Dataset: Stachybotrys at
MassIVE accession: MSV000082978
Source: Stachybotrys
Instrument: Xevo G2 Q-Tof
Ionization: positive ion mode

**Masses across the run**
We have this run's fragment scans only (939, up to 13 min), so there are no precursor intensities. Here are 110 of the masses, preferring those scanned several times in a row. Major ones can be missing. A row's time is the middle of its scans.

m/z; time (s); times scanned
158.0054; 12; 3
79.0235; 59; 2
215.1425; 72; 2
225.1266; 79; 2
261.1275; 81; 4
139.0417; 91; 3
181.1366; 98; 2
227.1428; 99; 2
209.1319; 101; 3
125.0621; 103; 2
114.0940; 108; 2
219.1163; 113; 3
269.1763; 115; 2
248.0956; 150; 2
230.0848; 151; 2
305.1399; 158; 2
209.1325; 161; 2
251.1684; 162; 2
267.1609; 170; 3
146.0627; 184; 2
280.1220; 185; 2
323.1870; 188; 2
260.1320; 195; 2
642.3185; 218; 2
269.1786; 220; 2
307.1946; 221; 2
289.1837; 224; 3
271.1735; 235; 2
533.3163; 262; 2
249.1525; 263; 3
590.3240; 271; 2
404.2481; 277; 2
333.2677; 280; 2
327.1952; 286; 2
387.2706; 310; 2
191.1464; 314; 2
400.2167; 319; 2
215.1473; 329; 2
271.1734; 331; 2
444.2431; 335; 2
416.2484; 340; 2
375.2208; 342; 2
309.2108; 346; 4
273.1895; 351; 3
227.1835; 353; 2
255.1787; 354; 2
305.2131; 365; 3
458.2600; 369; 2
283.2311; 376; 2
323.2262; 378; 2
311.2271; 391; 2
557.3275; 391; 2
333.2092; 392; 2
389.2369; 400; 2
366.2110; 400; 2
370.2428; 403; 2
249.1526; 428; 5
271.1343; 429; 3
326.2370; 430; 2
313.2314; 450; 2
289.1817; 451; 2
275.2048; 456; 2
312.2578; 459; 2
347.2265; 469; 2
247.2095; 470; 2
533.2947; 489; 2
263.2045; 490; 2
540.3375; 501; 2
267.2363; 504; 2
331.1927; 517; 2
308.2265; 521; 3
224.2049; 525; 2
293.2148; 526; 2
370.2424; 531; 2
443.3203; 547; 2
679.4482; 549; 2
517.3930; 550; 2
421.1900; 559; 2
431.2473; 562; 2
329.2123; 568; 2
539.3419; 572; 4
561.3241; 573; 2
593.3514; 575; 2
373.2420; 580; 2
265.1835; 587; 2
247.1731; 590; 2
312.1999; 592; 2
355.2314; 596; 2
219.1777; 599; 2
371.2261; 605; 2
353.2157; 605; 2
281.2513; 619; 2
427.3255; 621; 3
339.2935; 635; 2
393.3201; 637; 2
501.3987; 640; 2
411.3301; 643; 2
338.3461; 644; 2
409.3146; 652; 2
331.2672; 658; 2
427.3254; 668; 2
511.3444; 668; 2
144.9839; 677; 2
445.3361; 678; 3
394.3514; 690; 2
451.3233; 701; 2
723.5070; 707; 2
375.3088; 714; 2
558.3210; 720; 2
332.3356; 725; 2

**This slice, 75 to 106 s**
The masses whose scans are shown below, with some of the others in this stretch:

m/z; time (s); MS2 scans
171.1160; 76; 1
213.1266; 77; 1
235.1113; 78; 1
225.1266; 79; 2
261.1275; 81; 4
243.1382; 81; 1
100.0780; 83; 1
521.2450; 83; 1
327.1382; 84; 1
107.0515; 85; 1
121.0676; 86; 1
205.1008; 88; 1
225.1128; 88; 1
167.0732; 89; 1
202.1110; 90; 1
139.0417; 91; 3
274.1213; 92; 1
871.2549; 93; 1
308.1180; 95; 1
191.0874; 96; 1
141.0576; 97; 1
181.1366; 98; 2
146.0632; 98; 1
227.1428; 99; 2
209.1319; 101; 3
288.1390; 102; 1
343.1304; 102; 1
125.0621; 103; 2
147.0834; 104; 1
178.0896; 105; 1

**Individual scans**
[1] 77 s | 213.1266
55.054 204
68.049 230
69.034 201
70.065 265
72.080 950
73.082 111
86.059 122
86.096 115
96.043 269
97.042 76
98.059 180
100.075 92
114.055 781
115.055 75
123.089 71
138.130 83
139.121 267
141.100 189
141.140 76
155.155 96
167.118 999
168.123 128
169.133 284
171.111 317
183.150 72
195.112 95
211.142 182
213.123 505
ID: Ion formula probably C10H17N2O3+.
Annotated peaks: 55.054 C4H7+ loss of C6H10N2O3 | 68.049 C4H6N+ loss of C6H11NO3 | 69.034 C4H5O+ loss of C6H12N2O2 | 70.065 C4H8N+ loss of C6H9NO3 | 72.080 C4H10N+ loss of C6H7NO3 | 86.059 C4H8NO+ loss of C6H9NO2 | 86.096 C5H12N+ loss of C5H5NO3 | 96.043 C5H6NO+ loss of C5H11NO2 | 98.059 C5H8NO+ loss of C5H9NO2 | 100.075 C5H10NO+ loss of C5H7NO2 | 114.055 C5H8NO2+ loss of C5H9NO | 167.118 C9H15N2O+ loss of CH2O2 | 169.133 C9H17N2O+ loss of CO2 | 195.112 C10H15N2O2+ loss of H2O | 213.123 precursor

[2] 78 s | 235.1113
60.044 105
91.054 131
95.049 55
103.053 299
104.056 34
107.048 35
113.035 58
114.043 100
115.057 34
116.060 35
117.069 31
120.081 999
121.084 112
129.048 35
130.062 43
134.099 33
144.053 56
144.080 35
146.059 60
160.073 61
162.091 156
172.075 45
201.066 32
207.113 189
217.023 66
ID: Ion C12H15N2O3+, likely [M+H]+ of C12H14N2O3; structure open.
Annotated peaks: 60.044 C2H6NO+ loss of C10H9NO2 | 91.054 C7H7+ loss of C5H8N2O3 | 95.049 C6H7O+ loss of C6H8N2O2 | 103.053 C8H7+ loss of C4H8N2O3 | 113.035 C4H5N2O2+ loss of C8H10O | 120.081 C8H10N+ loss of C4H5NO3 | 146.059 C9H8NO+ loss of C3H7NO2 | 162.091 C10H12NO+ loss of C2H3NO2 | 172.075 C11H10NO+ loss of CH5NO2 | 207.113 C11H15N2O2+ loss of CO
Candidates for C12H14N2O3 [M+H]+, with the chance of each: CYCLO(-PHE-SER), O=C1NC(Cc2ccccc2)C(=O)NC1CO 0.43 | 6-benzyl-3-hydroxy-3-methylpiperazine-2,5-dione, CC1(O)NC(=O)C(Cc2ccccc2)NC1=O 0.06 | NC(CO)C1=NC(Cc2ccccc2)C(=O)O1 (in silico) 0.03 | something else 0.48

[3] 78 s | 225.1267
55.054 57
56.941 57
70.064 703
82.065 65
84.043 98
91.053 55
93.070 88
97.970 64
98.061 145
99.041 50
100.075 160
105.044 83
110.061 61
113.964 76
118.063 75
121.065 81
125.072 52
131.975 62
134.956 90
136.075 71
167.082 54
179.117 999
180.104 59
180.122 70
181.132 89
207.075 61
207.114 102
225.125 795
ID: Ion C11H17N2O3+, likely [M+H]+ of C11H16N2O3; structure open.
Annotated peaks: 55.054 C4H7+ loss of C7H10N2O3 | 70.064 C4H8N+ loss of C7H9NO3 | 82.065 C5H8N+ loss of C6H9NO3 | 93.070 C7H9+ loss of C4H8N2O3 | 98.061 C5H8NO+ loss of C6H9NO2 | 100.075 C5H10NO+ loss of C6H7NO2 | 105.044 C6H5N2+ loss of C5H12O3 | 110.061 C6H8NO+ loss of C5H9NO2 | 121.065 C8H9O+ loss of C3H8N2O2 | 136.075 C8H10NO+ loss of C3H7NO2 | 179.117 C10H15N2O+ loss of CH2O2 | 181.132 C10H17N2O+ loss of CO2 | 225.125 precursor

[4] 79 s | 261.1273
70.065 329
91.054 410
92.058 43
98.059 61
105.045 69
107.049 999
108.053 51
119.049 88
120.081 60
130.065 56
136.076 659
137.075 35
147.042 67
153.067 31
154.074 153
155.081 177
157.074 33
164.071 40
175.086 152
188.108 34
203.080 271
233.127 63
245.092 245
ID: Ion formula C14H17N2O3+; adduct and structure open. Class: Carboxylic acids and derivatives. Possibly formed in the source.
Annotated peaks: 70.065 C4H8N+ loss of C10H9NO3 | 91.054 C7H7+ loss of C7H10N2O3 | 98.059 C5H8NO+ loss of C9H9NO2 | 105.045 C6H5N2+ loss of C8H12O3 | 107.049 C7H7O+ loss of C7H10N2O2 | 119.049 C8H7O+ loss of C6H10N2O2 | 120.081 C8H10N+ loss of C6H7NO3 | 130.065 C9H8N+ loss of C5H9NO3 | 136.076 C8H10NO+ loss of C6H7NO2 | 154.074 C7H10N2O2+• | 155.081 C7H11N2O2+ loss of C7H6O | 175.086 C10H11N2O+ loss of C4H6O2 | 203.080 C11H11N2O2+ loss of C3H6O | 233.127 C13H17N2O2+ loss of CO | 245.092 C13H13N2O3+ loss of CH4

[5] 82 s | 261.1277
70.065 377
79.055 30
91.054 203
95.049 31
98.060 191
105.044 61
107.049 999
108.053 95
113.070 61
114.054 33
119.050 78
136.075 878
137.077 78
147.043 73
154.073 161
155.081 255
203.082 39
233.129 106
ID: [M+H]+ of C14H16N2O3; probably cyclo(tyrosyl-prolyl), O=C1NC(Cc2ccc(O)cc2)C(=O)N2CCCC12 or a near isomer.
Annotated peaks: 70.065 C4H8N+ loss of C10H9NO3 | 91.054 C7H7+ loss of C7H10N2O3 | 98.060 C5H8NO+ loss of C9H9NO2 | 105.044 C6H5N2+ loss of C8H12O3 | 107.049 C7H7O+ loss of C7H10N2O2 | 113.070 C5H9N2O+ loss of C9H8O2 | 119.050 C8H7O+ loss of C6H10N2O2 | 136.075 C8H10NO+ loss of C6H7NO2 | 147.043 C9H7O2+ loss of C5H10N2O | 154.073 C7H10N2O2+• | 155.081 C7H11N2O2+ loss of C7H6O | 233.129 C13H17N2O2+ loss of CO

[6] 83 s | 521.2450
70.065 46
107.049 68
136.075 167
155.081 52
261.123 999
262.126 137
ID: Appears at about the same time as scan 5, and the two masses fit one molecule, C14H16N2O3, as [M+H]+ there and [2M+H]+ here. That would make the ion C28H33N4O6+.
Annotated peaks: 70.065 C4H8N+ | 107.049 C7H7O+ | 136.075 C8H10NO+ | 155.081 C7H11N2O2+ | 261.123 C14H17N2O3+

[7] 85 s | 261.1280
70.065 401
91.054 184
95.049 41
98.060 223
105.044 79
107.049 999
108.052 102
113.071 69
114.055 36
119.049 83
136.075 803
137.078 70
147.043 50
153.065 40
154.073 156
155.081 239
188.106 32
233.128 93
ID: Ion formula C14H17N2O3+; adduct and structure open. Class: Carboxylic acids and derivatives. Possibly formed in the source.
Annotated peaks: 70.065 C4H8N+ loss of C10H9NO3 | 91.054 C7H7+ loss of C7H10N2O3 | 95.049 C6H7O+ loss of C8H10N2O2 | 98.060 C5H8NO+ loss of C9H9NO2 | 105.044 C6H5N2+ loss of C8H12O3 | 107.049 C7H7O+ loss of C7H10N2O2 | 113.071 C5H9N2O+ loss of C9H8O2 | 119.049 C8H7O+ loss of C6H10N2O2 | 136.075 C8H10NO+ loss of C6H7NO2 | 147.043 C9H7O2+ loss of C5H10N2O | 153.065 C7H9N2O2+ loss of C7H8O | 154.073 C7H10N2O2+• | 155.081 C7H11N2O2+ loss of C7H6O | 233.128 C13H17N2O2+ loss of CO

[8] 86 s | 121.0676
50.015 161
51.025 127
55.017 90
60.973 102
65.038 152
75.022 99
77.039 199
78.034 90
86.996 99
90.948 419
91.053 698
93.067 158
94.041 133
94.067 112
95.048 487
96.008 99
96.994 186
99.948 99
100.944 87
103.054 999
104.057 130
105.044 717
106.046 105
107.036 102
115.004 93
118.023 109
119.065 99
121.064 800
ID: No confident match or formula.

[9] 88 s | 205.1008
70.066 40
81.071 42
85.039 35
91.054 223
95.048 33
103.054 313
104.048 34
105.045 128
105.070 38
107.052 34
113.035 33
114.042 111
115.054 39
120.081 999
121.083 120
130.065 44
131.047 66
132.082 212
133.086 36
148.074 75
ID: Ion C11H13N2O2+, likely [M+H]+ of C11H12N2O2; structure open. Class: Carboxylic acids and derivatives.
Annotated peaks: 81.071 C6H9+ loss of C5H4N2O2 | 91.054 C7H7+ loss of C4H6N2O2 | 103.054 C8H7+ loss of C3H6N2O2 | 105.045 C6H5N2+ loss of C5H8O2 | 120.081 C8H10N+ loss of C3H3NO2 | 130.065 C9H8N+ loss of C2H5NO2

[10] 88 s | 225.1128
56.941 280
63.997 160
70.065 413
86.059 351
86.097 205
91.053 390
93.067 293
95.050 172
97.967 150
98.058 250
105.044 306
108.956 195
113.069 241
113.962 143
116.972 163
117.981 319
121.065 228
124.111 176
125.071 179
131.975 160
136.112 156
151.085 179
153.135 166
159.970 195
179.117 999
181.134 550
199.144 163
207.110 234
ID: Mass differences fit C5H8O4 to 93.067. Low-mass fragments fit 124.111 C8H14N+, 121.065 C8H9O+, 95.050 C6H7O+, 86.097 C5H12N+, 70.065 C4H8N+. Often a marker: 86.097 (leucine or isoleucine immonium), 70.065 (proline immonium); isomers are possible.

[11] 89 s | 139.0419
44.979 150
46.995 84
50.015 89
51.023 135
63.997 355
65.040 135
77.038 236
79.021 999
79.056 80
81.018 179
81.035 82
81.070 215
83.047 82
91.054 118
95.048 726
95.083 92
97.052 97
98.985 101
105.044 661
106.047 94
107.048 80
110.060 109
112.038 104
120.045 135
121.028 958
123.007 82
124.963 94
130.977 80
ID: Mass differences fit C2H2O3 to 65.040.

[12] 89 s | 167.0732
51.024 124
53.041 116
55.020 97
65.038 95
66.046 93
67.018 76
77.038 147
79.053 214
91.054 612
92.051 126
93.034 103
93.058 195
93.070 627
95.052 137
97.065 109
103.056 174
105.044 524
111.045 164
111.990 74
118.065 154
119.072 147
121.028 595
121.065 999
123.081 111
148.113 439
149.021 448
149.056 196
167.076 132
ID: Mass differences fit CO2 to 123.081, CH2O2 + H2O to 103.056, C2H2O3 to 93.070.

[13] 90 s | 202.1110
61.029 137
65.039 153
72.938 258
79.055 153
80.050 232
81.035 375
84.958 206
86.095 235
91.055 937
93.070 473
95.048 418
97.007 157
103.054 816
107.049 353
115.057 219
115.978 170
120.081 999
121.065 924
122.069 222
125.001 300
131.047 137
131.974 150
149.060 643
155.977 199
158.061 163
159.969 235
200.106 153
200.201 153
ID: Low-mass fragments fit 93.070 C7H9+, 80.050 C5H6N+, 65.039 C5H5+.

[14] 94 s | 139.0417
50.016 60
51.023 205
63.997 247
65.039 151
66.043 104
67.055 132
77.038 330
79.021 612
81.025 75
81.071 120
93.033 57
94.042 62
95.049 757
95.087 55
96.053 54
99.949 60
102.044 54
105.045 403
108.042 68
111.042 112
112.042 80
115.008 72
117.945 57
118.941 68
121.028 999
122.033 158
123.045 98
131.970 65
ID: Ion C7H7O3+, likely [M+H]+ of C7H6O3; structure open.
Annotated peaks: 51.023 C4H3+ loss of C3H4O3 | 65.039 C5H5+ loss of C2H2O3 | 67.055 C5H7+ loss of C2O3 | 77.038 C6H5+ loss of CH2O3 | 93.033 C6H5O+ loss of CH2O2 | 95.049 C6H7O+ loss of CO2 | 121.028 C7H5O2+ loss of H2O
Candidates for C7H6O3 [M+H]+, with the chance of each: 4-Hydroxybenzoic acid, O=C(O)c1ccc(O)cc1 0.20 | something else 0.80

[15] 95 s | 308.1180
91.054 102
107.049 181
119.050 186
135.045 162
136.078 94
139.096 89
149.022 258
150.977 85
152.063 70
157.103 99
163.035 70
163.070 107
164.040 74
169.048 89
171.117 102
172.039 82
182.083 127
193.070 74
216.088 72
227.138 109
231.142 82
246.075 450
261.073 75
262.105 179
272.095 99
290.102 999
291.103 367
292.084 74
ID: Low-mass fragments fit 171.117 C13H15+, 91.054 C7H7+.

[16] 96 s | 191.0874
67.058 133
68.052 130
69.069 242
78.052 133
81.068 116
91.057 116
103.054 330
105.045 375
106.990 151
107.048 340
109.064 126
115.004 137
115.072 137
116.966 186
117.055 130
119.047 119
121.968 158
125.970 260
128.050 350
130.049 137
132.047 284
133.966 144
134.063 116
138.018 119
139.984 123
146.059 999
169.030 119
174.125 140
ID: Low-mass fragments fit 130.049 C5H8NO3+, 103.054 C8H7+.

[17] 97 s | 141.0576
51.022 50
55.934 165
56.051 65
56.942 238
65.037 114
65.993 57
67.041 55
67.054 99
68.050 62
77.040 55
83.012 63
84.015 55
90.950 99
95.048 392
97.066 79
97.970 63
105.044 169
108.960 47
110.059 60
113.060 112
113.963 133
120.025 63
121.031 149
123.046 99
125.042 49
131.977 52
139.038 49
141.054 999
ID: Mass differences fit H2O to 123.046, CO to 113.060, CO2 to 97.066, CH2O2 + H2O to 77.040.

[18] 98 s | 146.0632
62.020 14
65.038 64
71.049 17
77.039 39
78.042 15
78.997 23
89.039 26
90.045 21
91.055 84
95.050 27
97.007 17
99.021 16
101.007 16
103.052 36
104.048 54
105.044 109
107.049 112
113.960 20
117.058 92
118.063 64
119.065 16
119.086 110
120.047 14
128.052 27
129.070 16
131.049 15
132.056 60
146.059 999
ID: Mass differences fit H2O to 128.052.

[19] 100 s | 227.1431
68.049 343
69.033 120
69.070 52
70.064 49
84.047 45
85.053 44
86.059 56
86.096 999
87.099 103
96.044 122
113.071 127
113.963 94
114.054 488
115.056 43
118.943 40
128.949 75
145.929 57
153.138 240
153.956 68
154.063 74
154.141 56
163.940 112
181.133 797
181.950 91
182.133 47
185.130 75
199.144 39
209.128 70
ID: Ion C11H19N2O3+, likely [M+H]+ of C11H18N2O3; structure open.
Annotated peaks: 68.049 C4H6N+ loss of C7H13NO3 | 69.033 C4H5O+ loss of C7H14N2O2 | 69.070 C5H9+ loss of C6H10N2O3 | 70.064 C4H8N+ loss of C7H11NO3 | 86.096 C5H12N+ loss of C6H7NO3 | 96.044 C5H6NO+ loss of C6H13NO2 | 113.071 C5H9N2O+ loss of C6H10O2 | 114.054 C5H8NO2+ loss of C6H11NO | 153.138 C9H17N2+ loss of C2H2O3 | 181.133 C10H17N2O+ loss of CH2O2 | 209.128 C11H17N2O2+ loss of H2O
Candidates for C11H18N2O3 [M+H]+, with the chance of each: CC(C)CC1NC(=O)C2C(O)CCN2C1=O 0.06 | CCC(C)C1NC(=O)C2C(O)CCN2C1=O 0.06 | CC(C)CC1N=C(O)C2CCC(O)N2C1=O 0.05 | Staphyloamide A, CCC(C)C1NC(=O)C2(O)CCCN2C1=O 0.04 | something else 0.79

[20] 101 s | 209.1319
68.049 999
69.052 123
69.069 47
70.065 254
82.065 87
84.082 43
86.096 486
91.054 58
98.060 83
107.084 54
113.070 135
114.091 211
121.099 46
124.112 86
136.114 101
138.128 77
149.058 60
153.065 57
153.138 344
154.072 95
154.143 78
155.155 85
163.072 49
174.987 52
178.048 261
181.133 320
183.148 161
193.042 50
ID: Appears at about the same time as scan 19, and together they fit one molecule, C11H18N2O3, as [M+H]+ there and [M+H-H2O]+ here. So this ion is probably C11H17N2O2+.
Annotated peaks: 68.049 C4H6N+ loss of C7H11NO2 | 70.065 C4H8N+ loss of C7H9NO2 | 82.065 C5H8N+ loss of C6H9NO2 | 86.096 C5H12N+ loss of C6H5NO2 | 91.054 C7H7+ loss of C4H10N2O2 | 98.060 C5H8NO+ loss of C6H9NO | 113.070 C5H9N2O+ loss of C6H8O | 114.091 C6H12NO+ loss of C5H5NO | 124.112 C8H14N+ loss of C3H3NO2 | 138.128 C9H16N+ loss of C2HNO2 | 149.058 C9H9O2+ loss of C2H8N2 | 153.065 C7H9N2O2+ loss of C4H8 | 153.138 C9H17N2+ loss of C2O2 | 181.133 C10H17N2O+ loss of CO

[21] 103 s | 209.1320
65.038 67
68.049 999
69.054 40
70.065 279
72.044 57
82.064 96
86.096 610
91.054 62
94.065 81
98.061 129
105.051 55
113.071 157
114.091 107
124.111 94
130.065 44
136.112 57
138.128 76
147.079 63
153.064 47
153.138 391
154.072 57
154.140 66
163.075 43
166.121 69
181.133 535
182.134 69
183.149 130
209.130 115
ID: Elutes with scan 19, and together they fit one molecule, C11H18N2O3, as [M+H]+ there and [M+H-H2O]+ here. So this ion is probably C11H17N2O2+.
Annotated peaks: 65.038 C5H5+ loss of C6H12N2O2 | 68.049 C4H6N+ loss of C7H11NO2 | 70.065 C4H8N+ loss of C7H9NO2 | 72.044 C3H6NO+ loss of C8H11NO | 86.096 C5H12N+ loss of C6H5NO2 | 91.054 C7H7+ loss of C4H10N2O2 | 94.065 C6H8N+ loss of C5H9NO2 | 98.061 C5H8NO+ loss of C6H9NO | 113.071 C5H9N2O+ loss of C6H8O | 114.091 C6H12NO+ loss of C5H5NO | 124.111 C8H14N+ loss of C3H3NO2 | 130.065 C9H8N+ | 136.112 C9H14N+ loss of C2H3NO2 | 138.128 C9H16N+ loss of C2HNO2 | 147.079 C10H11O+ loss of CH6N2O | 153.138 C9H17N2+ loss of C2O2 | 163.075 C10H11O2+ loss of CH6N2 | 181.133 C10H17N2O+ loss of CO | 209.130 precursor

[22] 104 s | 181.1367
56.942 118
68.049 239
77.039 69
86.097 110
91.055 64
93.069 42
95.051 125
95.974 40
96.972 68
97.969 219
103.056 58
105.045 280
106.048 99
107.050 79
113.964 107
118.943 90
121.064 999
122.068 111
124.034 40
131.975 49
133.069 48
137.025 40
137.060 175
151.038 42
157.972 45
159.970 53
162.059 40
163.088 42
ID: Unassigned.

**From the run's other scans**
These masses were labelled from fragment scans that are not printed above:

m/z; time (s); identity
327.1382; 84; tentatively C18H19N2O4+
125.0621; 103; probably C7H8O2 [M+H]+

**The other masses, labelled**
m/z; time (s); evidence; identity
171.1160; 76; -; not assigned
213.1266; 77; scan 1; tentatively C10H17N2O3+
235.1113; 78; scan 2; probably C12H14N2O3 [M+H]+
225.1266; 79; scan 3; probably C11H16N2O3 [M+H]+
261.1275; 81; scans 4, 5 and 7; likely cyclo(tyrosyl-prolyl) or an isomer, C14H16N2O3 [M+H]+
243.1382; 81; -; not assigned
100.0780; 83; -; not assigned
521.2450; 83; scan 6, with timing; probably [2M+H]+ of the molecule that gives 261.1275 (likely cyclo(tyrosyl-prolyl) or an isomer)
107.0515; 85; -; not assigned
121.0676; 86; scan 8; not assigned
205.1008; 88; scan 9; probably C11H12N2O2 [M+H]+
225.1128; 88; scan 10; not assigned
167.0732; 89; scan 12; not assigned
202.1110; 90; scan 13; not assigned
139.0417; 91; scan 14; probably C7H6O3 [M+H]+
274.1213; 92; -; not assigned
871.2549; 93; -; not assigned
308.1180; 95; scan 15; not assigned
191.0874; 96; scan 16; not assigned
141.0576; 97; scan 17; not assigned
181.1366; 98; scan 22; not assigned
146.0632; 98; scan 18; not assigned
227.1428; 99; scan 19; probably C11H18N2O3 [M+H]+
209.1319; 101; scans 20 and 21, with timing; probably [M+H-H2O]+ of the molecule that gives 227.1428 (C11H18N2O3)
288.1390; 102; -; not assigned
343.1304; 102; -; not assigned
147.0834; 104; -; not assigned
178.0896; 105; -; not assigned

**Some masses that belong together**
- At 81 s, 2 masses probably come from one molecule, likely cyclo(tyrosyl-prolyl) or an isomer (C14H16N2O3): 261.1275 [M+H]+ and 521.2450 [2M+H]+.
- At 99 s, 2 masses probably come from one molecule, C11H18N2O3: 227.1428 [M+H]+ and 209.1319 [M+H-H2O]+.